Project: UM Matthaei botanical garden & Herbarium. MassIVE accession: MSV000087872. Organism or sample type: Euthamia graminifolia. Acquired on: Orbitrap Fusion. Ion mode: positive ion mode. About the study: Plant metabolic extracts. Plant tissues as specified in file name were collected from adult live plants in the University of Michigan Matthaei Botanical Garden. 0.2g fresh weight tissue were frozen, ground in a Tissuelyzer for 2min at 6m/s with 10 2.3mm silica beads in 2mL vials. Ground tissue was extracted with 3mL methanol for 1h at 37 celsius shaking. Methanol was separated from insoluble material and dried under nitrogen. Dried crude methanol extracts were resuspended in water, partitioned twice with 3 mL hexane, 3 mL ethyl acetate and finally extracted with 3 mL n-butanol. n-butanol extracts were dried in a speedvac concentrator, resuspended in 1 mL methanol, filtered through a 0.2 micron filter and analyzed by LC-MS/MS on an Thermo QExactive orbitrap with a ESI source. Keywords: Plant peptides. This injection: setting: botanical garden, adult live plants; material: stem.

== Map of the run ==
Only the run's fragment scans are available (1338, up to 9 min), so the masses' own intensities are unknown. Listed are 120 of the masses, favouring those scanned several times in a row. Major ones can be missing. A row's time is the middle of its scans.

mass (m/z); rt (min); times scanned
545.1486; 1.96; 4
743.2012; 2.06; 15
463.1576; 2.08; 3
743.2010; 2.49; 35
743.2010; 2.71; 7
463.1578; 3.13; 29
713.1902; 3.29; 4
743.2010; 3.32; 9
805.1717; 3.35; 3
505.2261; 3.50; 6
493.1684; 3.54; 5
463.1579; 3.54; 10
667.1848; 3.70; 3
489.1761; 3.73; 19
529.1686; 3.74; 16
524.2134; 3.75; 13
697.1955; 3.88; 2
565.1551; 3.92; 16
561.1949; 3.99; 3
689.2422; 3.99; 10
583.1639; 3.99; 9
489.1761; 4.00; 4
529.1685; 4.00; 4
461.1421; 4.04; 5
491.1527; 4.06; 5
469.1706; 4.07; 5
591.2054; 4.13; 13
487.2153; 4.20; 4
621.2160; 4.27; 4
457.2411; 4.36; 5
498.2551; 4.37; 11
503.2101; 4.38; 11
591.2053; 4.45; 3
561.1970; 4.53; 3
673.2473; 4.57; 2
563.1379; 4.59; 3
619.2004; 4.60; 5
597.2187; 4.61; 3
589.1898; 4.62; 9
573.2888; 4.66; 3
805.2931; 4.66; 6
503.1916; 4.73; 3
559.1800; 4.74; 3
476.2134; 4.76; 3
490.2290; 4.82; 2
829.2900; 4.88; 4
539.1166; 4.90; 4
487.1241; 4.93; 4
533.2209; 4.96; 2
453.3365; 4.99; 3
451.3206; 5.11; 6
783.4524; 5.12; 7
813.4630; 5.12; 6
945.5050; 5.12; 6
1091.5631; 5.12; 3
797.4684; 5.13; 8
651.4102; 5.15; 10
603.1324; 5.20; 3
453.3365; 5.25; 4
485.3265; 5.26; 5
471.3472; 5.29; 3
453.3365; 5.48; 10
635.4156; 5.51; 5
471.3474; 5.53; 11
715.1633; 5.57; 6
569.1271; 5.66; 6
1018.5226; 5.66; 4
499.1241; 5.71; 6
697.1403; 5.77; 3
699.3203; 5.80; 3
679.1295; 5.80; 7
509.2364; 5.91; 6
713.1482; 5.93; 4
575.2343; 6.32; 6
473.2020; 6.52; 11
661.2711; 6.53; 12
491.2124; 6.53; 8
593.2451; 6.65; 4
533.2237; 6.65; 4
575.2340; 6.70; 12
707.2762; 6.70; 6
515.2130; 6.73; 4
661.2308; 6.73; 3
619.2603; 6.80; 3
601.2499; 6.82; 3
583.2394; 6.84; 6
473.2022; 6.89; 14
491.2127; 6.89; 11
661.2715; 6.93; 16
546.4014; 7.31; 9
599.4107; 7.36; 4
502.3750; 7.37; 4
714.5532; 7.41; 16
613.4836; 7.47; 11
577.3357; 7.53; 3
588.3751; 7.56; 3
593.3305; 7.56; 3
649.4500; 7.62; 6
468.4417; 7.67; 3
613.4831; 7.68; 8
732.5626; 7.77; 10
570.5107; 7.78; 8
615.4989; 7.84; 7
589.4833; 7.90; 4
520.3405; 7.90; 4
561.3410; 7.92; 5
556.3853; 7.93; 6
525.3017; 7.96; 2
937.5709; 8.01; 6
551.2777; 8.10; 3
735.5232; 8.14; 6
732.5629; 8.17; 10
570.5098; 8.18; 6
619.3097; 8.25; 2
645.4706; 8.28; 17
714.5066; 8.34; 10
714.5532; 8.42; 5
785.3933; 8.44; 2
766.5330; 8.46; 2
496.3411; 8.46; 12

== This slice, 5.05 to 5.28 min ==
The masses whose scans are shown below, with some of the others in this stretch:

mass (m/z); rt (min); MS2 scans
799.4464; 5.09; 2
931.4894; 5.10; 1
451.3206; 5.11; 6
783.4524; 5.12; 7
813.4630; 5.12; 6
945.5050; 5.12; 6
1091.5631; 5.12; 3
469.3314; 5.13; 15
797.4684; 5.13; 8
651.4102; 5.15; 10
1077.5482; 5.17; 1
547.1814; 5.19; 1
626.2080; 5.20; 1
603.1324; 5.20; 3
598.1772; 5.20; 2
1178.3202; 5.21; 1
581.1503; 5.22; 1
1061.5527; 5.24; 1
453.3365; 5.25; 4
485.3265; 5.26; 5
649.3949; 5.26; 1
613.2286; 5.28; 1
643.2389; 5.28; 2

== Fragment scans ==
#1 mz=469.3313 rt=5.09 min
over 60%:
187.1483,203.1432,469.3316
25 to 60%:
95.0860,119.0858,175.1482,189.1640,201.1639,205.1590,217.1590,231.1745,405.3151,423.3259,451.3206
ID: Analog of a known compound (C=C(C)C1CCC2(C(=O)O)CCC3(C)C(CCC4C5(C)CCC(=O)C(C)(C)C5C(O)CC43C)C12); mass difference -2.0157, -H2. Likely C30H44O4, observed as [M+H]+. The link is tentative.
Annotated peaks: 95.0860 C7H11+ | 119.0858 C9H11+ | 175.1482 C13H19+ | 187.1483 C14H19+ | 189.1640 C14H21+ | 201.1639 C15H21+ | 203.1432 C14H19O+ | 205.1590 C14H21O+ | 217.1590 C15H21O+ | 231.1745 C16H23O+ | 405.3151 C29H41O+ loss of CH2O2 + H2O | 451.3206 C30H43O3+ loss of H2O | 469.3316 precursor

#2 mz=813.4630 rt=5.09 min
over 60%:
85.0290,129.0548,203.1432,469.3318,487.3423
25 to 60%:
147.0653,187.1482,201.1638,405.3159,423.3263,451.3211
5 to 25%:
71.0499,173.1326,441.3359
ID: Ion C42H69O15+, likely [M+H]+ of C42H68O15; structure open. (p = 0.99).
Annotated peaks: 71.0499 C4H7O+ | 85.0290 C4H5O2+ | 129.0548 C6H9O3+ | 147.0653 C6H11O4+ | 173.1326 C13H17+ | 187.1482 C14H19+ | 201.1638 C15H21+ | 203.1432 C14H19O+ | 405.3159 C29H41O+ | 423.3263 C29H43O2+ | 441.3359 C29H45O3+ | 451.3211 C30H43O3+ | 469.3318 C30H45O4+ | 487.3423 C30H47O5+

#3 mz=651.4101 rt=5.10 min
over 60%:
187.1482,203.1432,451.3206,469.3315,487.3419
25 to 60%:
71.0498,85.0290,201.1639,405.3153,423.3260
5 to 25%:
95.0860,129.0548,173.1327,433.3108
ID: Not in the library, but it fragments like 3-(Hexopyranosyloxy)-2,6,23-trihydroxyolean-12-en-28-oic acid (CC1(C)CCC2(C(=O)O)CCC3(C)C(=CCC4C5(C)CC(O)C(OC6OC(CO)C(O)C(O)C6O)C(C)(CO)C5C(O)CC43C)C2C1) offset by -15.9949 = -O. Formula C36H58O10, [M+H]+. The scaffold is a hypothesis.
Annotated peaks: 95.0860 C7H11+ | 173.1327 C13H17+ | 187.1482 C14H19+ | 201.1639 C15H21+ | 203.1432 C14H19O+ | 423.3260 C29H43O2+ | 469.3315 C30H45O4+ loss of C6H14O6 | 487.3419 C30H47O5+ loss of C6H12O5

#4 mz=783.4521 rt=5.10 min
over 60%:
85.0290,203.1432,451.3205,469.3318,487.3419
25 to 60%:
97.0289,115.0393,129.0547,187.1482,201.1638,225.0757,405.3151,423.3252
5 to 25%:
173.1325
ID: Ion C41H67O14+, likely [M+H]+ of C41H66O14; structure open. (p = 0.98). Likely class: Prenol lipids.
Annotated peaks: 85.0290 C4H5O2+ | 97.0289 C5H5O2+ | 115.0393 C5H7O3+ | 129.0547 C6H9O3+ | 173.1325 C13H17+ | 187.1482 C14H19+ | 201.1638 C15H21+ | 203.1432 C14H19O+ | 225.0757 C11H13O5+ | 405.3151 C29H41O+ | 423.3252 C29H43O2+ | 451.3205 C30H43O3+ | 469.3318 C30H45O4+ | 487.3419 C30H47O5+

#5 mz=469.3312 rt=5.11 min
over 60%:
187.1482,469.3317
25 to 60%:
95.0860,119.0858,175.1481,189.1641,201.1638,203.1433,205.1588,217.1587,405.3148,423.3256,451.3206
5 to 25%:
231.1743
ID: Level 3: related to the [M+H-H2O]+ ion of Asiatic Acid, CC1CCC2(C(=O)O)CCC3(C)C(=CCC4C5(C)CC(O)C(O)C(C)(CO)C5CCC43C)C2C1C, with -H2 (-2.0157 Da). Ion formula C30H45O4+. Treat the relationship as a lead only.
Annotated peaks: 95.0860 C7H11+ | 119.0858 C9H11+ | 175.1481 C13H19+ | 187.1482 C14H19+ | 189.1641 C14H21+ | 201.1638 C15H21+ | 203.1433 C14H19O+ | 205.1588 C14H21O+ | 217.1587 C15H21O+ | 405.3148 C29H41O+ loss of CH2O2 + H2O | 423.3256 C29H43O2+ loss of CH2O2 | 451.3206 C30H43O3+ loss of H2O | 469.3317 precursor

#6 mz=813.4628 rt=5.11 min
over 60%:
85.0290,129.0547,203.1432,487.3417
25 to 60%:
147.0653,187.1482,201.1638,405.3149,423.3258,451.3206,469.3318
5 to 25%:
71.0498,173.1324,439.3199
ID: Ion C42H69O15+, likely [M+H]+ of C42H68O15; structure open. (p = 0.99).
Annotated peaks: 71.0498 C4H7O+ | 85.0290 C4H5O2+ | 129.0547 C6H9O3+ | 147.0653 C6H11O4+ | 173.1324 C13H17+ | 187.1482 C14H19+ | 201.1638 C15H21+ | 203.1432 C14H19O+ | 405.3149 C29H41O+ | 423.3258 C29H43O2+ | 451.3206 C30H43O3+ | 469.3318 C30H45O4+ | 487.3417 C30H47O5+

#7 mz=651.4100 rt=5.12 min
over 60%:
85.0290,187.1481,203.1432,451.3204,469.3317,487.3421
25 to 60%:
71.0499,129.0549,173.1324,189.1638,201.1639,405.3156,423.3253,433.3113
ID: Ion C36H59O10+, likely [M+H]+ of C36H58O10; structure open. (p = 0.99).
Ranked candidates for C36H58O10 [M+H]+: 0.09 CC1OC(OC(=O)C23CCC(C)(C)C(O)C2C2=CCC4C5(C)CC(O)C(O)C(C)(CO)C5CCC4(C)C2(C)CC3)C(O)C(O)C1O (in silico) | 0.04 CC1OC(OC2C(O)CC3(C)C(CCC4(C)C3CC=C3C5CC(C)(C)CCC5(C(=O)O)C(O)CC34C)C2(C)CO)C(O)C(O)C1O | 0.87 none of these
Annotated peaks: 71.0499 C4H7O+ | 85.0290 C4H5O2+ | 129.0549 C6H9O3+ | 173.1324 C13H17+ | 187.1481 C14H19+ | 189.1638 C14H21+ | 201.1639 C15H21+ | 203.1432 C14H19O+ | 423.3253 C29H43O2+ | 469.3317 C30H45O4+ loss of C6H14O6 | 487.3421 C30H47O5+ loss of C6H12O5

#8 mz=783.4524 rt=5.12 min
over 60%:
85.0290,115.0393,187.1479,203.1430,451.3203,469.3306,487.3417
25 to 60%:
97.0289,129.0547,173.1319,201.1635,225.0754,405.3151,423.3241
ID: Ion C41H67O14+, likely [M+H]+ of C41H66O14; structure open. (p = 0.98). Likely class: Prenol lipids.
Annotated peaks: 85.0290 C4H5O2+ | 97.0289 C5H5O2+ | 115.0393 C5H7O3+ | 129.0547 C6H9O3+ | 173.1319 C13H17+ | 187.1479 C14H19+ | 201.1635 C15H21+ | 203.1430 C14H19O+ | 225.0754 C11H13O5+ | 405.3151 C29H41O+ | 451.3203 C30H43O3+ | 469.3306 C30H45O4+ | 487.3417 C30H47O5+

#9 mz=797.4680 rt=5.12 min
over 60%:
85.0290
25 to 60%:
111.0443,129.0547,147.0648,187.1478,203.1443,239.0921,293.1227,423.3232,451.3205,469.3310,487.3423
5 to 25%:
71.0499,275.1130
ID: Ion C42H69O14+, likely [M+H]+ of C42H68O14; structure open. (p = 0.98). Likely class: Prenol lipids.
Annotated peaks: 71.0499 C4H7O+ | 85.0290 C4H5O2+ | 111.0443 C6H7O2+ | 129.0547 C6H9O3+ | 147.0648 C6H11O4+ | 187.1478 C14H19+ | 203.1443 C14H19O+ | 239.0921 C12H15O5+ | 275.1130 C12H19O7+ | 293.1227 C12H21O8+ | 451.3205 C30H43O3+ | 469.3310 C30H45O4+ | 487.3423 C30H47O5+

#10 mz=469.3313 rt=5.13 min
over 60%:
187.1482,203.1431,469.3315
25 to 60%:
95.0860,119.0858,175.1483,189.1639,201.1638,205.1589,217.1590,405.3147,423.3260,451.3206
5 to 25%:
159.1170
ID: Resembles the [M+H-H2O]+ spectrum of Asiatic Acid (CC1CCC2(C(=O)O)CCC3(C)C(=CCC4C5(C)CC(O)C(O)C(C)(CO)C5CCC43C)C2C1C, m/z 471.3469); the precursor differs by -H2. That gives C30H45O4+. Treat the relationship as a lead only.
Annotated peaks: 95.0860 C7H11+ | 119.0858 C9H11+ | 159.1170 C12H15+ | 175.1483 C13H19+ | 187.1482 C14H19+ | 189.1639 C14H21+ | 201.1638 C15H21+ | 203.1431 C14H19O+ | 205.1589 C14H21O+ | 217.1590 C15H21O+ | 405.3147 C29H41O+ loss of CH2O2 + H2O | 423.3260 C29H43O2+ loss of CH2O2 | 451.3206 C30H43O3+ loss of H2O | 469.3315 precursor

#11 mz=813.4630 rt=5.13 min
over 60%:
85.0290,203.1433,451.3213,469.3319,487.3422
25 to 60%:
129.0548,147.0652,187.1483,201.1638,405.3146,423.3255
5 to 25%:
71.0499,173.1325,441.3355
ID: Ion C42H69O15+, likely [M+H]+ of C42H68O15; structure open. (p = 0.99).
Annotated peaks: 71.0499 C4H7O+ | 85.0290 C4H5O2+ | 129.0548 C6H9O3+ | 147.0652 C6H11O4+ | 173.1325 C13H17+ | 187.1483 C14H19+ | 201.1638 C15H21+ | 203.1433 C14H19O+ | 405.3146 C29H41O+ | 423.3255 C29H43O2+ | 451.3213 C30H43O3+ | 469.3319 C30H45O4+ | 487.3422 C30H47O5+

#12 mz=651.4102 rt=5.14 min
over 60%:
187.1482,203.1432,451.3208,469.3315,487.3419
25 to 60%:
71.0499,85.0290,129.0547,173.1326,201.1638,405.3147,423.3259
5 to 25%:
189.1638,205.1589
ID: Ion C36H59O10+, likely [M+H]+ of C36H58O10; structure open. (p = 0.99).
Ranked candidates for C36H58O10 [M+H]+: 0.09 CC1OC(OC(=O)C23CCC(C)(C)C(O)C2C2=CCC4C5(C)CC(O)C(O)C(C)(CO)C5CCC4(C)C2(C)CC3)C(O)C(O)C1O (in silico) | 0.04 CC1OC(OC2C(O)CC3(C)C(CCC4(C)C3CC=C3C5CC(C)(C)CCC5(C(=O)O)C(O)CC34C)C2(C)CO)C(O)C(O)C1O | 0.87 none of these
Annotated peaks: 71.0499 C4H7O+ | 85.0290 C4H5O2+ | 129.0547 C6H9O3+ | 173.1326 C13H17+ | 187.1482 C14H19+ | 189.1638 C14H21+ | 201.1638 C15H21+ | 203.1432 C14H19O+ | 205.1589 C14H21O+ | 423.3259 C29H43O2+ | 469.3315 C30H45O4+ loss of C6H14O6 | 487.3419 C30H47O5+ loss of C6H12O5

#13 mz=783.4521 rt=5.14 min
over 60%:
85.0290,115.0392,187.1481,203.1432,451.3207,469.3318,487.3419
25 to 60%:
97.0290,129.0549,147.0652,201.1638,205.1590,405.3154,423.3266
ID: Ion C41H67O14+, likely [M+H]+ of C41H66O14; structure open. (p = 0.98). Likely class: Prenol lipids.
Annotated peaks: 85.0290 C4H5O2+ | 97.0290 C5H5O2+ | 115.0392 C5H7O3+ | 129.0549 C6H9O3+ | 147.0652 C6H11O4+ | 187.1481 C14H19+ | 201.1638 C15H21+ | 203.1432 C14H19O+ | 205.1590 C14H21O+ | 405.3154 C29H41O+ | 423.3266 C29H43O2+ | 451.3207 C30H43O3+ | 469.3318 C30H45O4+ | 487.3419 C30H47O5+

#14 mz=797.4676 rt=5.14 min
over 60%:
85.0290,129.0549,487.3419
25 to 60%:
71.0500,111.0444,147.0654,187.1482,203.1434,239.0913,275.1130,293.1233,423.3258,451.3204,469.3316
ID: Ion C42H69O14+, likely [M+H]+ of C42H68O14; structure open. (p = 0.98). Likely class: Prenol lipids.
Annotated peaks: 71.0500 C4H7O+ | 85.0290 C4H5O2+ | 111.0444 C6H7O2+ | 129.0549 C6H9O3+ | 147.0654 C6H11O4+ | 187.1482 C14H19+ | 203.1434 C14H19O+ | 239.0913 C12H15O5+ | 275.1130 C12H19O7+ | 293.1233 C12H21O8+ | 423.3258 C29H43O2+ | 451.3204 C30H43O3+ | 469.3316 C30H45O4+ | 487.3419 C30H47O5+

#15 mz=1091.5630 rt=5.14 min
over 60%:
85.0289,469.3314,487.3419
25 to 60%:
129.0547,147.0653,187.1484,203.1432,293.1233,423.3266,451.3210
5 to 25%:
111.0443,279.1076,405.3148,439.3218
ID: Tentatively CC1OC(OC(=O)C23CCC(C)(C)CC2C2=CCC4C5(C)CC(O)C(OC6OC(CO)C(O)C(O)C6O)C(C)(CO)C5CCC4(C)C2(C)CC3O)C(OC2OC(C)C(OC3OCC(O)C(O)C3O)C(O)C2O)C(O)C1O or a related isomer (C53H86O23, [M+H]+). (p = 0.52). Likely class: Prenol lipids.
Annotated peaks: 85.0289 C4H5O2+ | 111.0443 C6H7O2+ | 129.0547 C6H9O3+ | 147.0653 C6H11O4+ | 187.1484 C14H19+ | 203.1432 C14H19O+ | 279.1076 C11H19O8+ | 293.1233 C12H21O8+ | 405.3148 C29H41O+ | 423.3266 C29H43O2+ | 439.3218 C29H43O3+ | 451.3210 C30H43O3+ | 469.3314 C30H45O4+ | 487.3419 C30H47O5+

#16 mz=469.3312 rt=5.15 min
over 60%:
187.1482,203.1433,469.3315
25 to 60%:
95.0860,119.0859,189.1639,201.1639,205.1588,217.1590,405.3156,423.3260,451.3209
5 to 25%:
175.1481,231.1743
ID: Level 3: related to the [M+H-H2O]+ ion of Asiatic Acid, CC1CCC2(C(=O)O)CCC3(C)C(=CCC4C5(C)CC(O)C(O)C(C)(CO)C5CCC43C)C2C1C, with -H2 (-2.0157 Da). Ion formula C30H45O4+. The scaffold is a hypothesis.
Annotated peaks: 95.0860 C7H11+ | 119.0859 C9H11+ | 175.1481 C13H19+ | 187.1482 C14H19+ | 189.1639 C14H21+ | 201.1639 C15H21+ | 203.1433 C14H19O+ | 205.1588 C14H21O+ | 217.1590 C15H21O+ | 405.3156 C29H41O+ loss of CH2O2 + H2O | 423.3260 C29H43O2+ loss of CH2O2 | 451.3209 C30H43O3+ loss of H2O | 469.3315 precursor

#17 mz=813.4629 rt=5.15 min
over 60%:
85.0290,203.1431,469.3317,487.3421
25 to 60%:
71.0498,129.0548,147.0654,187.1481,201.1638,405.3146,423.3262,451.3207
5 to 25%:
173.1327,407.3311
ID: Ion C42H69O15+, likely [M+H]+ of C42H68O15; structure open. (p = 0.99).
Annotated peaks: 71.0498 C4H7O+ | 85.0290 C4H5O2+ | 129.0548 C6H9O3+ | 147.0654 C6H11O4+ | 173.1327 C13H17+ | 187.1481 C14H19+ | 201.1638 C15H21+ | 203.1431 C14H19O+ | 405.3146 C29H41O+ | 407.3311 C29H43O+ | 423.3262 C29H43O2+ | 451.3207 C30H43O3+ | 469.3317 C30H45O4+ | 487.3421 C30H47O5+

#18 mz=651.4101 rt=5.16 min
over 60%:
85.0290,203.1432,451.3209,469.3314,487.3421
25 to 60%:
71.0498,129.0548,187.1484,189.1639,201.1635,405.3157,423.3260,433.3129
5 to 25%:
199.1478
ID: Ion C36H59O10+, likely [M+H]+ of C36H58O10; structure open. (p = 0.99).
Ranked candidates for C36H58O10 [M+H]+: 0.09 CC1OC(OC(=O)C23CCC(C)(C)C(O)C2C2=CCC4C5(C)CC(O)C(O)C(C)(CO)C5CCC4(C)C2(C)CC3)C(O)C(O)C1O (in silico) | 0.04 CC1OC(OC2C(O)CC3(C)C(CCC4(C)C3CC=C3C5CC(C)(C)CCC5(C(=O)O)C(O)CC34C)C2(C)CO)C(O)C(O)C1O | 0.87 none of these
Annotated peaks: 71.0498 C4H7O+ | 85.0290 C4H5O2+ | 129.0548 C6H9O3+ | 187.1484 C14H19+ | 189.1639 C14H21+ | 199.1478 C15H19+ | 201.1635 C15H21+ | 203.1432 C14H19O+ | 423.3260 C29H43O2+ | 469.3314 C30H45O4+ loss of C6H14O6 | 487.3421 C30H47O5+ loss of C6H12O5

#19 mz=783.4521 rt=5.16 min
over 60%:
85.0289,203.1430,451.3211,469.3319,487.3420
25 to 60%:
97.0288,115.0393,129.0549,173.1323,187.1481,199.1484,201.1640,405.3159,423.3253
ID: Ion C41H67O14+, likely [M+H]+ of C41H66O14; structure open. (p = 0.98). Likely class: Prenol lipids.
Annotated peaks: 85.0289 C4H5O2+ | 97.0288 C5H5O2+ | 115.0393 C5H7O3+ | 129.0549 C6H9O3+ | 173.1323 C13H17+ | 187.1481 C14H19+ | 199.1484 C15H19+ | 201.1640 C15H21+ | 203.1430 C14H19O+ | 405.3159 C29H41O+ | 423.3253 C29H43O2+ | 451.3211 C30H43O3+ | 469.3319 C30H45O4+ | 487.3420 C30H47O5+

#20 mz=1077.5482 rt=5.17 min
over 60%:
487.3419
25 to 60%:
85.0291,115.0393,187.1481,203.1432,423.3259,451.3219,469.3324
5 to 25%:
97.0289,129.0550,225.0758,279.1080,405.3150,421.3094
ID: Ion C52H85O23+, likely [M+H]+ of C52H84O23; structure open. (p = 0.99). Likely class: Prenol lipids.
Annotated peaks: 85.0291 C4H5O2+ | 97.0289 C5H5O2+ | 115.0393 C5H7O3+ | 129.0550 C6H9O3+ | 187.1481 C14H19+ | 203.1432 C14H19O+ | 225.0758 C11H13O5+ | 279.1080 C11H19O8+ | 405.3150 C29H41O+ | 423.3259 C29H43O2+ | 451.3219 C30H43O3+ | 469.3324 C30H45O4+ | 487.3419 C30H47O5+

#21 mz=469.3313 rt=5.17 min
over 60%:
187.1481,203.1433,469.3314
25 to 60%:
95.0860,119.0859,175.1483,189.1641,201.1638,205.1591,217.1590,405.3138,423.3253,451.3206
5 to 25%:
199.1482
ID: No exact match. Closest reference: Asiatic Acid, CC1CCC2(C(=O)O)CCC3(C)C(=CCC4C5(C)CC(O)C(O)C(C)(CO)C5CCC43C)C2C1C ([M+H-H2O]+ 471.3469), shifted by -2.0157 (-H2). That gives C30H45O4+. The formula is firmer than the structure.
Annotated peaks: 95.0860 C7H11+ | 119.0859 C9H11+ | 175.1483 C13H19+ | 187.1481 C14H19+ | 189.1641 C14H21+ | 199.1482 C15H19+ | 201.1638 C15H21+ | 203.1433 C14H19O+ | 205.1591 C14H21O+ | 217.1590 C15H21O+ | 423.3253 C29H43O2+ loss of CH2O2 | 451.3206 C30H43O3+ loss of H2O | 469.3314 precursor

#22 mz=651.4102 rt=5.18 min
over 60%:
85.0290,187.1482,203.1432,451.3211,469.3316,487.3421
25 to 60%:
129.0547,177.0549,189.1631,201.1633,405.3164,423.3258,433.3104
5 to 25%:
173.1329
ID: Ion C36H59O10+, likely [M+H]+ of C36H58O10; structure open. (p = 0.99).
Ranked candidates for C36H58O10 [M+H]+: 0.09 CC1OC(OC(=O)C23CCC(C)(C)C(O)C2C2=CCC4C5(C)CC(O)C(O)C(C)(CO)C5CCC4(C)C2(C)CC3)C(O)C(O)C1O (in silico) | 0.04 CC1OC(OC2C(O)CC3(C)C(CCC4(C)C3CC=C3C5CC(C)(C)CCC5(C(=O)O)C(O)CC34C)C2(C)CO)C(O)C(O)C1O | 0.87 none of these
Annotated peaks: 85.0290 C4H5O2+ | 129.0547 C6H9O3+ | 173.1329 C13H17+ | 177.0549 C10H9O3+ | 187.1482 C14H19+ | 201.1633 C15H21+ | 203.1432 C14H19O+ | 423.3258 C29H43O2+ | 469.3316 C30H45O4+ loss of C6H14O6 | 487.3421 C30H47O5+ loss of C6H12O5

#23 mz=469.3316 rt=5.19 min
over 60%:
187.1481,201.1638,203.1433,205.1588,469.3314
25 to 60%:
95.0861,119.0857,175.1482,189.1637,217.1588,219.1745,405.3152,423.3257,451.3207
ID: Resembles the [M+H]+ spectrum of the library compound (C=C(C)C1CCC2(C(=O)O)CCC3(C)C(CCC4C5(C)CCC(=O)C(C)(C)C5C(O)CC43C)C12, m/z 471.3469); the precursor differs by -H2. That gives C30H44O4 ([M+H]+). The formula is firmer than the structure.
Annotated peaks: 95.0861 C7H11+ | 119.0857 C9H11+ | 175.1482 C13H19+ | 187.1481 C14H19+ | 189.1637 C14H21+ | 201.1638 C15H21+ | 203.1433 C14H19O+ | 205.1588 C14H21O+ | 217.1588 C15H21O+ | 219.1745 C15H23O+ | 405.3152 C29H41O+ loss of CH2O2 + H2O | 451.3207 C30H43O3+ loss of H2O | 469.3314 precursor

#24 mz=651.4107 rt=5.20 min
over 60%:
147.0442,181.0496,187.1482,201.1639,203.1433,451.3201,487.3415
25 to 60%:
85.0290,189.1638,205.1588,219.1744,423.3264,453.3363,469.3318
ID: Ion C36H59O10+, likely [M+H]+ of C36H58O10; structure open. (p = 0.97).
Ranked candidates for C36H58O10 [M+H]+: 0.09 CC1OC(OC(=O)C23CCC(C)(C)C(O)C2C2=CCC4C5(C)CC(O)C(O)C(C)(CO)C5CCC4(C)C2(C)CC3)C(O)C(O)C1O (in silico) | 0.04 CC1OC(OC2C(O)CC3(C)C(CCC4(C)C3CC=C3C5CC(C)(C)CCC5(C(=O)O)C(O)CC34C)C2(C)CO)C(O)C(O)C1O | 0.87 none of these
Annotated peaks: 85.0290 C4H5O2+ | 147.0442 C9H7O2+ | 181.0496 C9H9O4+ | 187.1482 C14H19+ | 189.1638 C14H21+ | 201.1639 C15H21+ | 203.1433 C14H19O+ | 205.1588 C14H21O+ | 219.1744 C15H23O+ | 423.3264 C29H43O2+ | 453.3363 C30H45O3+ loss of C6H14O7 | 469.3318 C30H45O4+ loss of C6H14O6 | 487.3415 C30H47O5+ loss of C6H12O5

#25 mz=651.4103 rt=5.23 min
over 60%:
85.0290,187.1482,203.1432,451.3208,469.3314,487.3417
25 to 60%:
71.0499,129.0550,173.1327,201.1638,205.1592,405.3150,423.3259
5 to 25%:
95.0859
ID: Ion C36H59O10+, likely [M+H]+ of C36H58O10; structure open. (p = 0.99).
Ranked candidates for C36H58O10 [M+H]+: 0.09 CC1OC(OC(=O)C23CCC(C)(C)C(O)C2C2=CCC4C5(C)CC(O)C(O)C(C)(CO)C5CCC4(C)C2(C)CC3)C(O)C(O)C1O (in silico) | 0.04 CC1OC(OC2C(O)CC3(C)C(CCC4(C)C3CC=C3C5CC(C)(C)CCC5(C(=O)O)C(O)CC34C)C2(C)CO)C(O)C(O)C1O | 0.87 none of these
Annotated peaks: 71.0499 C4H7O+ | 85.0290 C4H5O2+ | 95.0859 C7H11+ | 129.0550 C6H9O3+ | 173.1327 C13H17+ | 187.1482 C14H19+ | 201.1638 C15H21+ | 203.1432 C14H19O+ | 205.1592 C14H21O+ | 423.3259 C29H43O2+ | 469.3314 C30H45O4+ loss of C6H14O6 | 487.3417 C30H47O5+ loss of C6H12O5

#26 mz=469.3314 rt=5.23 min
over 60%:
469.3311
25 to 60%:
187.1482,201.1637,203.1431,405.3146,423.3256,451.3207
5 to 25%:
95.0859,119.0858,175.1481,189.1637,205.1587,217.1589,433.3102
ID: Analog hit: Hederagenin | CC1(C)CCC2(C(=O)O)CCC3(C)C(=CCC4C5(C)CCC(O)C(C)(CO)C5CCC43C)C2C1 | [M+H]+ | delta -4.0313 | -H4. That gives C30H44O4 ([M+H]+). Treat the relationship as a lead only.
Annotated peaks: 95.0859 C7H11+ | 119.0858 C9H11+ | 175.1481 C13H19+ | 187.1482 C14H19+ | 189.1637 C14H21+ | 201.1637 C15H21+ | 203.1431 C14H19O+ | 205.1587 C14H21O+ | 217.1589 C15H21O+ | 423.3256 C29H43O2+ loss of CH2O2 | 433.3102 C30H41O2+ loss of 2 H2O | 451.3207 C30H43O3+ loss of H2O | 469.3311 precursor

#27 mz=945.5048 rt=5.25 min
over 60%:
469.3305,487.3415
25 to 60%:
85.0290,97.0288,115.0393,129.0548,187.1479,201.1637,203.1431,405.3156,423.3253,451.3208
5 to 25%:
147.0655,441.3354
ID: Tentative composition C47H77O19+. (p = 0.81).
Annotated peaks: 85.0290 C4H5O2+ | 97.0288 C5H5O2+ | 115.0393 C5H7O3+ | 129.0548 C6H9O3+ | 147.0655 C6H11O4+ | 187.1479 C14H19+ | 201.1637 C15H21+ | 203.1431 C14H19O+ | 405.3156 C29H41O+ | 423.3253 C29H43O2+ | 451.3208 C30H43O3+ | 487.3415 C30H47O5+

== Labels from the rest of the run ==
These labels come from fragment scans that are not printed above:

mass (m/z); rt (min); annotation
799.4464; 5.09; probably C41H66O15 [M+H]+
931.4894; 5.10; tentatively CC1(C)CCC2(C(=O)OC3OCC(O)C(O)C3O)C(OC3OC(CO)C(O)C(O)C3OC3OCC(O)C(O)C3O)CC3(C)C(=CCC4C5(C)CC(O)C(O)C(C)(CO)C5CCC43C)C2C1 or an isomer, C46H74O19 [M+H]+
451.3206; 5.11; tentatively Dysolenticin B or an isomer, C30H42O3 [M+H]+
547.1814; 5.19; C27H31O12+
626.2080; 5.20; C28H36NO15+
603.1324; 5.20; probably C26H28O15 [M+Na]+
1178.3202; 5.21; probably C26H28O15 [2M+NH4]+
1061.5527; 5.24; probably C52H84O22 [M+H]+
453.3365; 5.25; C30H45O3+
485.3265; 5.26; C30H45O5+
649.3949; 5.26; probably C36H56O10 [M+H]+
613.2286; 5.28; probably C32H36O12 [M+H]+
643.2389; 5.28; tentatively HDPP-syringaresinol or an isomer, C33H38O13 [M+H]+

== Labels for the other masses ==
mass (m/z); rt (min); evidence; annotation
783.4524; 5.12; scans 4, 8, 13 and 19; probably C41H66O14 [M+H]+
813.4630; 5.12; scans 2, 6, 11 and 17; probably C42H68O15 [M+H]+
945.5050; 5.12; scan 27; tentatively C47H77O19+
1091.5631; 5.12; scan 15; tentatively CC1OC(OC(=O)C23CCC(C)(C)CC2C2=CCC4C5(C)CC(O)C(OC6OC(CO)C(O)C(O)C6O)C(C)(CO)C5CCC4(C)C2(C)CC3O)C(OC2OC(C)C(OC3OCC(O)C(O)C3O)C(O)C2O)C(O)C1O or an isomer, C53H86O23 [M+H]+
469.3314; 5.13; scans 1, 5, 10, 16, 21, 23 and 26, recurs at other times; probably C30H44O4 [M+H]+ (perhaps background, or a peak's tail)
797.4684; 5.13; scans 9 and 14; probably C42H68O14 [M+H]+
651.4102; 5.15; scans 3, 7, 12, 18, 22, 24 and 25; probably C36H58O10 [M+H]+
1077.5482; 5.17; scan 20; probably C52H84O23 [M+H]+
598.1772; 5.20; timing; probably [M+NH4]+ of the molecule that gives 603.1324 (C26H28O15)
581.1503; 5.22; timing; probably [M+H]+ of the molecule that gives 603.1324 (C26H28O15)

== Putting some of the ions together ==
- At 5.20 min, 3 masses probably come from one molecule, C26H28O15: 603.1324 [M+Na]+, 581.1503 [M+H]+ and 598.1772 [M+NH4]+.